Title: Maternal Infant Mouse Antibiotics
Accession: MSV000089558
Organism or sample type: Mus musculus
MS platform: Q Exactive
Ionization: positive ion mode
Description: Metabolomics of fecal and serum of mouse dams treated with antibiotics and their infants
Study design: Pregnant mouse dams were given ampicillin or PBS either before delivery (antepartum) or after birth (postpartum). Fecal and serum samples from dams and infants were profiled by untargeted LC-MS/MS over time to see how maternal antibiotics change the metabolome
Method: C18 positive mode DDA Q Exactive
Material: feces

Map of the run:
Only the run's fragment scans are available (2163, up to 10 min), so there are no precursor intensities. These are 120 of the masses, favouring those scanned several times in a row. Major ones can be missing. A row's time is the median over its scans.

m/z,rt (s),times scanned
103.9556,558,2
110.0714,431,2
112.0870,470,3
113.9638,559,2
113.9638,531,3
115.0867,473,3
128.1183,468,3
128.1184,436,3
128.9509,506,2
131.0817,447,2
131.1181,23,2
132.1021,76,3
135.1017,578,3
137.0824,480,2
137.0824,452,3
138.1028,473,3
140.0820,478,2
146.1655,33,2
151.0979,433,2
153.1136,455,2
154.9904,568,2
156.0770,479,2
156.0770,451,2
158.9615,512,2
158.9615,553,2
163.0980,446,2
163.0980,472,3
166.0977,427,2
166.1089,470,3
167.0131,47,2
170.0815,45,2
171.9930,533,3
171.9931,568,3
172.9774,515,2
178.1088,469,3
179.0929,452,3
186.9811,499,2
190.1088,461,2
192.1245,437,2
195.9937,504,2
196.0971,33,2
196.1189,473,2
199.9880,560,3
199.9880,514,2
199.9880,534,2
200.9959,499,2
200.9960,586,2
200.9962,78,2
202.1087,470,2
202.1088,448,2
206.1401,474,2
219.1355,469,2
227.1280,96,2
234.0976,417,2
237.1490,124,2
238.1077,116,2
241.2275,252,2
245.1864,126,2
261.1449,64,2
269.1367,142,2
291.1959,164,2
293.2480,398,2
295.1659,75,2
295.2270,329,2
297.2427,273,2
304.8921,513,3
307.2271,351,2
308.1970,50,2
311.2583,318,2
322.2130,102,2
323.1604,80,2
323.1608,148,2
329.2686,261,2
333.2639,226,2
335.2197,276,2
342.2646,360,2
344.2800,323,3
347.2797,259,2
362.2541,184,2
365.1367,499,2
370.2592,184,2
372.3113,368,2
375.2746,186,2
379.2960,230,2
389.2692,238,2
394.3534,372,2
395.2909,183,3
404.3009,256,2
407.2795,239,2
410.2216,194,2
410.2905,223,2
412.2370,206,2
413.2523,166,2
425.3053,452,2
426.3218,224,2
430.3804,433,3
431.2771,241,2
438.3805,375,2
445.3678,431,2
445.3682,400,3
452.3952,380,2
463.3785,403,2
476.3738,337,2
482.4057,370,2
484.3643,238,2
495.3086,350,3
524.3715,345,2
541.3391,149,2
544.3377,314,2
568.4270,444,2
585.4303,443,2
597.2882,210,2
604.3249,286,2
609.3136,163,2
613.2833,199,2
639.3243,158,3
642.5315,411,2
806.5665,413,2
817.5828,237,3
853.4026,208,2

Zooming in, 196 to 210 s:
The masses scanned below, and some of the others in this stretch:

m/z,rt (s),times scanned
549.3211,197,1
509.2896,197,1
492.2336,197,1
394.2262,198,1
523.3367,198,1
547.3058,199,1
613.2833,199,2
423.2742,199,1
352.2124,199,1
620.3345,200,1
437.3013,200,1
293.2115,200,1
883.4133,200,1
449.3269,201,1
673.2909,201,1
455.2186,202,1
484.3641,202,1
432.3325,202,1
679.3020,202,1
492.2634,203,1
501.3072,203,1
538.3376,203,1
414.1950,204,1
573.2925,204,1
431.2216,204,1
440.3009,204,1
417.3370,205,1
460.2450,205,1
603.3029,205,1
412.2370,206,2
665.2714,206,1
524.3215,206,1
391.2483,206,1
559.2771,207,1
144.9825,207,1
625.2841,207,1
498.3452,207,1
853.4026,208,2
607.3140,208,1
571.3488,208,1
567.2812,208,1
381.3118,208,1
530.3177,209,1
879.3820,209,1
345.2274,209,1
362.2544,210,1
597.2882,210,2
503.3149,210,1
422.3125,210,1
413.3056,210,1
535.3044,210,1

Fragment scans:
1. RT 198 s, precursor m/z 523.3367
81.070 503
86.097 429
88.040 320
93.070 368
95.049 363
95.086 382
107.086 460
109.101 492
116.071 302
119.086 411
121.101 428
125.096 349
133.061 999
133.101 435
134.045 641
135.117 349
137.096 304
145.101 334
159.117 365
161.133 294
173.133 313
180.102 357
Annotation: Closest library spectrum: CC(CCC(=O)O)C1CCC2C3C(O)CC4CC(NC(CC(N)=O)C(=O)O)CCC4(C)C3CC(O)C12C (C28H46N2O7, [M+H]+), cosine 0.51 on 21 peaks; too weak to name it. Candidate ion formulas, none certain: C28H47N2O7+ 0.08. Low-mass fragments fit 173.133 C13H17+, 161.133 C12H17+, 159.117 C12H15+, 145.101 C11H13+, 137.096 C9H13O+, 135.117 C10H15+, 133.101 C10H13+, 125.096 C8H13O+, 119.086 C9H11+, 116.071 C5H10NO2+, 109.101 C8H13+, 107.086 C8H11+, 95.086 C7H11+, 95.049 C6H7O+, 93.070 C7H9+, 88.040 C3H6NO2+, 86.097 C5H12N+, 81.070 C6H9+. Often a marker: 86.097 (leucine or isoleucine immonium); isomers are possible.

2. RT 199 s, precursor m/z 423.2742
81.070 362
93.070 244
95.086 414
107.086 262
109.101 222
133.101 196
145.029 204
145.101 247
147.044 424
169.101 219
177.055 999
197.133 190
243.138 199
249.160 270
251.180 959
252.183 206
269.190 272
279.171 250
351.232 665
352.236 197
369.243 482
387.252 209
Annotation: Best ion formula, uncertain: C24H39O6+.
Chance of each structure for C24H38O6 [M+H]+: CC(C=CC(=O)O)C1CCC2C3C(O)C(O)C4CC(O)CCC4(C)C3CC(O)C12C, p=0.22; none of these, p=0.78
Annotated peaks: 369.243: C24H33O3+ loss of 3 H2O; 351.232: C24H31O2+; 197.133: C15H17+; 177.055: C10H9O3+; 169.101: C13H13+; 147.044: C9H7O2+; 145.101: C11H13+; 145.029: C9H5O2+; 133.101: C10H13+; 109.101: C8H13+; 107.086: C8H11+; 95.086: C7H11+; 93.070: C7H9+; 81.070: C6H9+

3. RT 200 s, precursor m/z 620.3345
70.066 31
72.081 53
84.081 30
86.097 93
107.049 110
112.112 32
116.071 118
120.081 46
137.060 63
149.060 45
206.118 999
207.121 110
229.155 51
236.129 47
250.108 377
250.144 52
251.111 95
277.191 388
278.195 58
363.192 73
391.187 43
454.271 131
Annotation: Best ion formula, uncertain: C35H46N3O7+. A better scan would help confirm this.
Annotated peaks: 454.271: C26H36N3O4+; 391.187: C20H27N2O6+; 363.192: C19H27N2O5+; 277.191: C16H25N2O2+; 250.144: C14H20NO3+; 250.108: C13H16NO4+; 236.129: C13H18NO3+; 229.155: C11H21N2O3+; 206.118: C12H16NO2+; 149.060: C9H9O2+; 137.060: C8H9O2+; 120.081: C8H10N+; 116.071: C5H10NO2+; 107.049: C7H7O+; 86.097: C5H12N+; 72.081: C4H10N+

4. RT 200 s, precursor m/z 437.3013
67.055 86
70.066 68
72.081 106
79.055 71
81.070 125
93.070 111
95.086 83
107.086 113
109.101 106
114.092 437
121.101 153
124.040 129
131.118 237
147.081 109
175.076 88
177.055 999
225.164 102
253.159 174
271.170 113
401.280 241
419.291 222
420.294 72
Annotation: Best ion formula, uncertain: C24H41N2O5+. This ion alone may not settle the call.
Annotated peaks: 419.291: C24H39N2O4+ loss of H2O; 401.280: C24H37N2O3+ loss of 2 H2O; 225.164: C17H21+; 177.055: C10H9O3+; 175.076: C11H11O2+; 147.081: C10H11O+; 131.118: C6H15N2O+; 124.040: C6H6NO2+; 114.092: C6H12NO+; 109.101: C8H13+; 107.086: C8H11+; 95.086: C7H11+; 93.070: C7H9+; 81.070: C6H9+; 79.055: C6H7+; 72.081: C4H10N+; 70.066: C4H8N+; 67.055: C5H7+

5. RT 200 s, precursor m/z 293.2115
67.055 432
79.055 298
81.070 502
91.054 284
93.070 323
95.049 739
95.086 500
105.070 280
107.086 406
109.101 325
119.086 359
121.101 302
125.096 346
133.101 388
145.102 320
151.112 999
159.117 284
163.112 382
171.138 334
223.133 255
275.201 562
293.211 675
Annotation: Ion formula C18H29O3+; adduct and structure open.
Annotated peaks: 293.211: C18H29O3+ (precursor); 275.201: C18H27O2+ loss of H2O; 223.133: C13H19O3+ loss of C5H10; 171.138: C10H19O2+; 163.112: C11H15O+; 159.117: C12H15+; 151.112: C10H15O+; 145.102: C11H13+; 133.101: C10H13+; 125.096: C8H13O+; 119.086: C9H11+; 109.101: C8H13+; 107.086: C8H11+; 105.070: C8H9+; 95.086: C7H11+; 95.049: C6H7O+; 93.070: C7H9+; 91.054: C7H7+; 81.070: C6H9+; 79.055: C6H7+; 67.055: C5H7+

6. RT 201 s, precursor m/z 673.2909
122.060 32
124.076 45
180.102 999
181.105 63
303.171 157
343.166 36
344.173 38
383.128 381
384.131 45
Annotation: Candidate ion formulas, none certain: C33H45N4O9S+ 0.09.

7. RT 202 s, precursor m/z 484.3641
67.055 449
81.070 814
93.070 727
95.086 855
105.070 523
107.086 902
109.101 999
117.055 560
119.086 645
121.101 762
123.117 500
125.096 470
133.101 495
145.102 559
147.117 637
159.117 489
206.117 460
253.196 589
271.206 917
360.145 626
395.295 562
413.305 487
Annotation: Best ion formula, uncertain: C27H50NO6+.
Annotated peaks: 413.305: C27H41O3+; 395.295: C27H39O2+; 253.196: C19H25+; 206.117: C12H16NO2+; 159.117: C12H15+; 147.117: C11H15+; 145.102: C11H13+; 133.101: C10H13+; 125.096: C8H13O+; 123.117: C9H15+; 119.086: C9H11+; 117.055: C5H9O3+; 109.101: C8H13+; 107.086: C8H11+; 105.070: C8H9+; 95.086: C7H11+; 93.070: C7H9+; 81.070: C6H9+; 67.055: C5H7+

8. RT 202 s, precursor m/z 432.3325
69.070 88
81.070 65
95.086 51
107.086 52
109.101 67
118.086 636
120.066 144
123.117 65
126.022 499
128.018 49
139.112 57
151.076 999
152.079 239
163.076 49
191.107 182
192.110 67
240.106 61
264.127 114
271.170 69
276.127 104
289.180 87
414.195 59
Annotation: Low-mass fragments fit 151.076 C9H11O2+, 139.112 C9H15O+, 123.117 C9H15+, 120.066 C4H10NO3+, 118.086 C5H12NO2+, 109.101 C8H13+, 107.086 C8H11+, 95.086 C7H11+, 81.070 C6H9+, 69.070 C5H9+.

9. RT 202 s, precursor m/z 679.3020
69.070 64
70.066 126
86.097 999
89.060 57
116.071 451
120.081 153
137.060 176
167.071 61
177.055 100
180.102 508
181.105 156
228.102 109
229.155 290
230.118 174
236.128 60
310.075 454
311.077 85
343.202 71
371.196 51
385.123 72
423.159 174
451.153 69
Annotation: Candidate ion formulas, none certain: C40H43N2O8+ 0.24. Low-mass fragments fit 167.071 C9H11O3+, 137.060 C8H9O2+, 120.081 C8H10N+, 116.071 C5H10NO2+, 89.060 C4H9O2+, 86.097 C5H12N+, 70.066 C4H8N+, 69.070 C5H9+. Often a marker: 120.081 (phenylalanine immonium), 86.097 (leucine or isoleucine immonium); isomers are possible.

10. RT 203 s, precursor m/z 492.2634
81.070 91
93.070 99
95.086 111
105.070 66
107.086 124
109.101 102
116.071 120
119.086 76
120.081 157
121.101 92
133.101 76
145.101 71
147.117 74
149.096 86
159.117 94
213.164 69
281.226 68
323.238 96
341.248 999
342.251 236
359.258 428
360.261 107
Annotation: Likely formula C23H38O8S ([M+NH4]+, ion C23H42NO8S+).

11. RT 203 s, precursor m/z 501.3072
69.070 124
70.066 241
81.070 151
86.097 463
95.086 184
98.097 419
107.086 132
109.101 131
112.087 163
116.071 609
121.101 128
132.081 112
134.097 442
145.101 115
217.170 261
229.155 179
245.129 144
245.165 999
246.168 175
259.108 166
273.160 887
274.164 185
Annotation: Best ion formula, uncertain: C27H41N4O5+. A better scan would help confirm this.
Annotated peaks: 273.160: C16H21N2O2+; 259.108: C14H15N2O3+; 245.165: C15H21N2O+; 245.129: C14H17N2O2+; 229.155: C11H21N2O3+; 217.170: C14H21N2+; 145.101: C11H13+; 134.097: C9H12N+; 132.081: C9H10N+; 116.071: C5H10NO2+; 112.087: C5H10N3+; 109.101: C8H13+; 107.086: C8H11+; 98.097: C6H12N+; 95.086: C7H11+; 86.097: C5H12N+; 81.070: C6H9+; 70.066: C4H8N+; 69.070: C5H9+

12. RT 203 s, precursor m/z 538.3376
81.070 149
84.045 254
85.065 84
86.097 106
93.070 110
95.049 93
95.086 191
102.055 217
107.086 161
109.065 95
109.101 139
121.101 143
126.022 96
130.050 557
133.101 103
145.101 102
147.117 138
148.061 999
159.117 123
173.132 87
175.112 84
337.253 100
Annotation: Tentatively Glu-CA, CC(CCC(=O)NC(CCC(=O)O)C(=O)O)C1CCC2C3C(O)CC4CC(O)CCC4(C)C3CC(O)C12C or a related isomer (C29H47NO8, [M+H]+). Class: Steroids and steroid derivatives.
Annotated peaks: 175.112: C12H15O+; 173.132: C13H17+; 159.117: C12H15+; 148.061: C5H10NO4+; 147.117: C11H15+; 145.101: C11H13+; 133.101: C10H13+; 130.050: C5H8NO3+; 109.101: C8H13+; 109.065: C7H9O+; 107.086: C8H11+; 102.055: C4H8NO2+; 95.086: C7H11+; 95.049: C6H7O+; 93.070: C7H9+; 86.097: C5H12N+; 85.065: C5H9O+; 84.045: C4H6NO+; 81.070: C6H9+

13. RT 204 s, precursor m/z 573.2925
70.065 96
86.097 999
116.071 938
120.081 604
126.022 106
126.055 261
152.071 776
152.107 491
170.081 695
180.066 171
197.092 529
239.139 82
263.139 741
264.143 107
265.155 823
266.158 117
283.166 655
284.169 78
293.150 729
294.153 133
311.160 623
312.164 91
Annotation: Best ion formula, uncertain: C29H41N4O8+. This ion alone may not settle the call.
Annotated peaks: 311.160: C15H23N2O5+; 293.150: C15H21N2O4+; 283.166: C14H23N2O4+; 265.155: C14H21N2O3+; 263.139: C14H19N2O3+; 239.139: C12H19N2O3+; 197.092: C9H13N2O3+; 180.066: C9H10NO3+; 170.081: C8H12NO3+; 152.107: C9H14NO+; 152.071: C8H10NO2+; 126.055: C6H8NO2+; 120.081: C8H10N+; 116.071: C5H10NO2+; 86.097: C5H12N+; 70.065: C4H8N+

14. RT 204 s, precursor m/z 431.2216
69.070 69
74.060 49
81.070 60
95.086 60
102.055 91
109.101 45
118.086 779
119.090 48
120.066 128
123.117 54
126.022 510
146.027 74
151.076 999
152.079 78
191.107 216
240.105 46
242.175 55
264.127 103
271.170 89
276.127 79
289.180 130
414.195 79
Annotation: Likely formula C20H31NO6S ([M+NH4]+, ion C20H35N2O6S+).
Chance of each structure for C20H31NO6S [M+NH4]+: Cc1c(O)cc2c(c1C)OC(C)(CCCC(C)C(=O)NCCS(=O)(=O)O)CC2 (in silico), p=0.15; none of these, p=0.85
Annotated peaks: 414.195: C20H32NO6S+ loss of NH3; 289.180: C18H25O3+; 276.127: C12H22NO4S+; 271.170: C18H23O2+; 264.127: C11H22NO4S+; 242.175: C13H24NO3+; 240.105: C12H18NO2S+; 191.107: C12H15O2+; 151.076: C9H11O2+; 146.027: C5H8NO2S+; 126.022: C2H8NO3S+; 123.117: C9H15+; 120.066: C4H10NO3+; 118.086: C5H12NO2+; 109.101: C8H13+; 102.055: C4H8NO2+; 95.086: C7H11+; 81.070: C6H9+; 74.060: C3H8NO+; 69.070: C5H9+

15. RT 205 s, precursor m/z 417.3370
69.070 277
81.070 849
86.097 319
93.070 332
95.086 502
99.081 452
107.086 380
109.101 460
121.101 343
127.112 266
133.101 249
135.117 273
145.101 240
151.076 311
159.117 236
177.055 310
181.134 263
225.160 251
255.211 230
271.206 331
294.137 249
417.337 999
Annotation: Low-mass fragments fit 159.117 C12H15+, 151.076 C9H11O2+, 145.101 C11H13+, 135.117 C10H15+, 133.101 C10H13+, 127.112 C8H15O+, 109.101 C8H13+, 107.086 C8H11+, 99.081 C6H11O+, 95.086 C7H11+, 93.070 C7H9+, 86.097 C5H12N+, 81.070 C6H9+, 69.070 C5H9+. Often a marker: 86.097 (leucine or isoleucine immonium); isomers are possible.

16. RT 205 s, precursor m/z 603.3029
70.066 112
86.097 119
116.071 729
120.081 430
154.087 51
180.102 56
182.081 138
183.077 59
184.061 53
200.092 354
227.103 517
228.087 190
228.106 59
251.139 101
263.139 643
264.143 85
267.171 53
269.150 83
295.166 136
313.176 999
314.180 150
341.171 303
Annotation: Likely formula C30H42N4O9 ([M+H]+, ion C30H43N4O9+).
Annotated peaks: 341.171: C16H25N2O6+; 313.176: C15H25N2O5+; 295.166: C15H23N2O4+; 269.150: C13H21N2O4+; 267.171: C14H23N2O3+; 263.139: C14H19N2O3+; 251.139: C13H19N2O3+; 228.087: C10H14NO5+; 227.103: C10H15N2O4+; 200.092: C9H14NO4+; 184.061: C8H10NO4+; 183.077: C8H11N2O3+; 182.081: C9H12NO3+; 180.102: C10H14NO2+; 154.087: C8H12NO2+; 120.081: C8H10N+; 116.071: C5H10NO2+; 86.097: C5H12N+; 70.066: C4H8N+

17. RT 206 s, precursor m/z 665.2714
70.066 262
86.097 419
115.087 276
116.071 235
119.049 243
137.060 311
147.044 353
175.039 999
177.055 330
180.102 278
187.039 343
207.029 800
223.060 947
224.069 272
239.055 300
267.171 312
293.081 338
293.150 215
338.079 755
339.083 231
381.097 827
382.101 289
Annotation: Candidate ion formulas, none certain: C35H41N2O11+ 0.22. Low-mass fragments fit 137.060 C8H9O2+, 116.071 C5H10NO2+, 115.087 C5H11N2O+, 86.097 C5H12N+, 70.066 C4H8N+. Often a marker: 86.097 (leucine or isoleucine immonium), 70.066 (proline immonium); isomers are possible.

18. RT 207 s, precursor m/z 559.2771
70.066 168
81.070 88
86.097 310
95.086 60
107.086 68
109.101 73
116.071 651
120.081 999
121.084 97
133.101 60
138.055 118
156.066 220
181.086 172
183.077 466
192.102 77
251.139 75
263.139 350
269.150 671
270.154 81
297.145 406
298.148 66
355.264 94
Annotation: Candidate ion formulas, none certain: C28H39N4O8+ 0.25. Low-mass fragments fit 156.066 C7H10NO3+, 138.055 C7H8NO2+, 133.101 C10H13+, 120.081 C8H10N+, 116.071 C5H10NO2+, 109.101 C8H13+, 107.086 C8H11+, 95.086 C7H11+, 86.097 C5H12N+, 81.070 C6H9+, 70.066 C4H8N+. Often a marker: 120.081 (phenylalanine immonium), 86.097 (leucine or isoleucine immonium), 70.066 (proline immonium); isomers are possible.

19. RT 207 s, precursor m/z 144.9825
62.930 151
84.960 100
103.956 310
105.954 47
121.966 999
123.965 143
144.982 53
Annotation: Likely inorganic or metal-containing ion.

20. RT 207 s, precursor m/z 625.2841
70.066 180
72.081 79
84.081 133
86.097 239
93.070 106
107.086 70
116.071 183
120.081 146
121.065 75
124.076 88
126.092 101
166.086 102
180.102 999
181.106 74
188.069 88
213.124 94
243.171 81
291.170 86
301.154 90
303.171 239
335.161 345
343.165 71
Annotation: Elutes with scan 16, and together they fit one molecule, C30H42N4O9, as [M+H]+ there and [M+Na]+ here. The ion is then C30H42N4NaO9+.
Annotated peaks: 343.165: C19H23N2O4+; 335.161: C17H23N2O5+; 301.154: C15H22N2NaO3+; 291.170: C16H23N2O3+; 243.171: C12H23N2O3+; 213.124: C10H17N2O3+; 188.069: C9H11NNaO2+; 180.102: C10H14NO2+; 166.086: C9H12NO2+; 126.092: C7H12NO+; 124.076: C7H10NO+; 121.065: C8H9O+; 120.081: C8H10N+; 116.071: C5H10NO2+; 107.086: C8H11+; 93.070: C7H9+; 86.097: C5H12N+; 84.081: C5H10N+; 72.081: C4H10N+; 70.066: C4H8N+

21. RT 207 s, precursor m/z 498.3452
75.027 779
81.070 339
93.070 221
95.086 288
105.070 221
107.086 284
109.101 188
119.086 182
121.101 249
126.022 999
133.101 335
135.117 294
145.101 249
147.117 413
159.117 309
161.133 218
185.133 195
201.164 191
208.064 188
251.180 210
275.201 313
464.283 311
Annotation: Low-mass fragments fit 161.133 C12H17+, 159.117 C12H15+, 147.117 C11H15+, 145.101 C11H13+, 135.117 C10H15+, 133.101 C10H13+, 119.086 C9H11+, 109.101 C8H13+, 107.086 C8H11+, 105.070 C8H9+, 95.086 C7H11+, 93.070 C7H9+, 81.070 C6H9+.

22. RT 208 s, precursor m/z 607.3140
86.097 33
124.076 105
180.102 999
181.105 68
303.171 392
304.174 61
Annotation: Best ion formula, uncertain: C33H43N4O7+. Class: Tetrapyrroles and derivatives.
Annotated peaks: 303.171: C17H23N2O3+; 180.102: C10H14NO2+; 124.076: C7H10NO+

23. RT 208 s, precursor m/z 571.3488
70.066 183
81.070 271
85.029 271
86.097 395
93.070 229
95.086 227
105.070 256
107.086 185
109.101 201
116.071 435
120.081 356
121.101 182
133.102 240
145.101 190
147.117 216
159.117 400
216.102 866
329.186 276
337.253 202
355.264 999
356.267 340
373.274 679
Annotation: Low-mass fragments fit 159.117 C12H15+, 147.117 C11H15+, 145.101 C11H13+, 133.102 C10H13+, 120.081 C8H10N+, 116.071 C5H10NO2+, 109.101 C8H13+, 107.086 C8H11+, 105.070 C8H9+, 95.086 C7H11+, 93.070 C7H9+, 86.097 C5H12N+, 85.029 C4H5O2+, 81.070 C6H9+, 70.066 C4H8N+. Often a marker: 120.081 (phenylalanine immonium), 86.097 (leucine or isoleucine immonium), 70.066 (proline immonium); isomers are possible.

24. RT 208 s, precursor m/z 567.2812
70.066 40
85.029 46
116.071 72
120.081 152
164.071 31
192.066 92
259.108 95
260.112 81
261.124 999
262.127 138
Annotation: Best ion formula, uncertain: C30H39N4O7+.
Annotated peaks: 261.124: C14H17N2O3+; 259.108: C14H15N2O3+; 192.066: C10H10NO3+; 120.081: C8H10N+; 116.071: C5H10NO2+; 85.029: C4H5O2+

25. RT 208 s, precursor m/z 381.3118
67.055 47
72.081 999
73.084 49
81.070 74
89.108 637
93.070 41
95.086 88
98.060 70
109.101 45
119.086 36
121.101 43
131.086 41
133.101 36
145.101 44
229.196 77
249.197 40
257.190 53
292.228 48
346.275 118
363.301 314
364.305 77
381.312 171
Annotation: Likely formula C22H40N2O3 ([M+H]+, ion C22H41N2O3+).
Chance of each structure for C22H40N2O3 [M+H]+: CCCCCC(O)C=CC1CCC(=O)C1CCCCC(=O)NCCCCN (in silico), p=0.11; none of these, p=0.89
Annotated peaks: 381.312: C22H41N2O3+ (precursor); 363.301: C22H39N2O2+ loss of H2O; 346.275: C22H36NO2+ loss of H2O + NH3; 292.228: C18H30NO2+ loss of C4H11NO; 145.101: C11H13+; 131.086: C10H11+; 109.101: C8H13+; 98.060: C5H8NO+; 95.086: C7H11+; 93.070: C7H9+; 89.108: C4H13N2+; 81.070: C6H9+; 72.081: C4H10N+; 67.055: C5H7+

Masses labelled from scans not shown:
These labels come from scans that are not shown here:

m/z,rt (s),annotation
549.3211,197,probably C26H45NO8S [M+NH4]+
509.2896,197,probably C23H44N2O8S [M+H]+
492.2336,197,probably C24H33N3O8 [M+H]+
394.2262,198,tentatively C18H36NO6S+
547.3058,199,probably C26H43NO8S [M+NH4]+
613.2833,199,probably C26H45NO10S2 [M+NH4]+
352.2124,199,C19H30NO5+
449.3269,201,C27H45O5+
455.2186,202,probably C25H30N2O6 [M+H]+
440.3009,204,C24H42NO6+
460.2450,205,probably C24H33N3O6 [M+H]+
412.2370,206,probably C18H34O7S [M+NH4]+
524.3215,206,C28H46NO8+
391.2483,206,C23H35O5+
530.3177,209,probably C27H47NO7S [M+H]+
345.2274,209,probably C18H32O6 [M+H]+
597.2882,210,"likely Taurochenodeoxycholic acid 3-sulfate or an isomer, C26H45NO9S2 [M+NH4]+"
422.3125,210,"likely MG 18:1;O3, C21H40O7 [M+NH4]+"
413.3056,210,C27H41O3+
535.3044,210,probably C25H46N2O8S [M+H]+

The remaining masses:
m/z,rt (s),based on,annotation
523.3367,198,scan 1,unlabelled
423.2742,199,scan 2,tentatively C24H39O6+
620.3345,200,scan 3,tentatively C35H46N3O7+
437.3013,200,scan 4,tentatively C24H41N2O5+
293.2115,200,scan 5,C18H29O3+
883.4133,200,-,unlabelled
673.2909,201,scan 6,unlabelled
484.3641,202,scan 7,tentatively C27H50NO6+
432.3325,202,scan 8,unlabelled
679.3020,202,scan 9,unlabelled
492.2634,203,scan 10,probably C23H38O8S [M+NH4]+
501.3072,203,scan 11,tentatively C27H41N4O5+
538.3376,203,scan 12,"tentatively Glu-CA or an isomer, C29H47NO8 [M+H]+"
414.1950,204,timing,probably [M+H]+ of the molecule that gives 431.2216 (C20H31NO6S)
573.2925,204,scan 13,tentatively C29H41N4O8+
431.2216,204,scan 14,probably C20H31NO6S [M+NH4]+
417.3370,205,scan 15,unlabelled
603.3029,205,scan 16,probably C30H42N4O9 [M+H]+
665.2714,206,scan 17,unlabelled
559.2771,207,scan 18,unlabelled
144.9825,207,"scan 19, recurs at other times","probably an inorganic or metal-containing ion (perhaps background, or a peak's tail)"
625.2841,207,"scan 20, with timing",probably [M+Na]+ of the molecule that gives 603.3029 (C30H42N4O9)
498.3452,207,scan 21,unlabelled
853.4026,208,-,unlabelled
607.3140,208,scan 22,tentatively C33H43N4O7+
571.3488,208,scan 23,unlabelled
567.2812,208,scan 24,tentatively C30H39N4O7+
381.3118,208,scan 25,probably C22H40N2O3 [M+H]+
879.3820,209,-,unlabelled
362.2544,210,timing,probably [M+NH4]+ of the molecule that gives 345.2274 (C18H32O6)
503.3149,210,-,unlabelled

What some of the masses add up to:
- At 204 s, 2 masses probably come from one molecule, C20H31NO6S: 431.2216 [M+NH4]+ and 414.1950 [M+H]+.
- At 205 s, 2 masses probably come from one molecule, C30H42N4O9: 603.3029 [M+H]+ and 625.2841 [M+Na]+.
- At 209 s, 2 masses probably come from one molecule, C18H32O6: 345.2274 [M+H]+ and 362.2544 [M+NH4]+.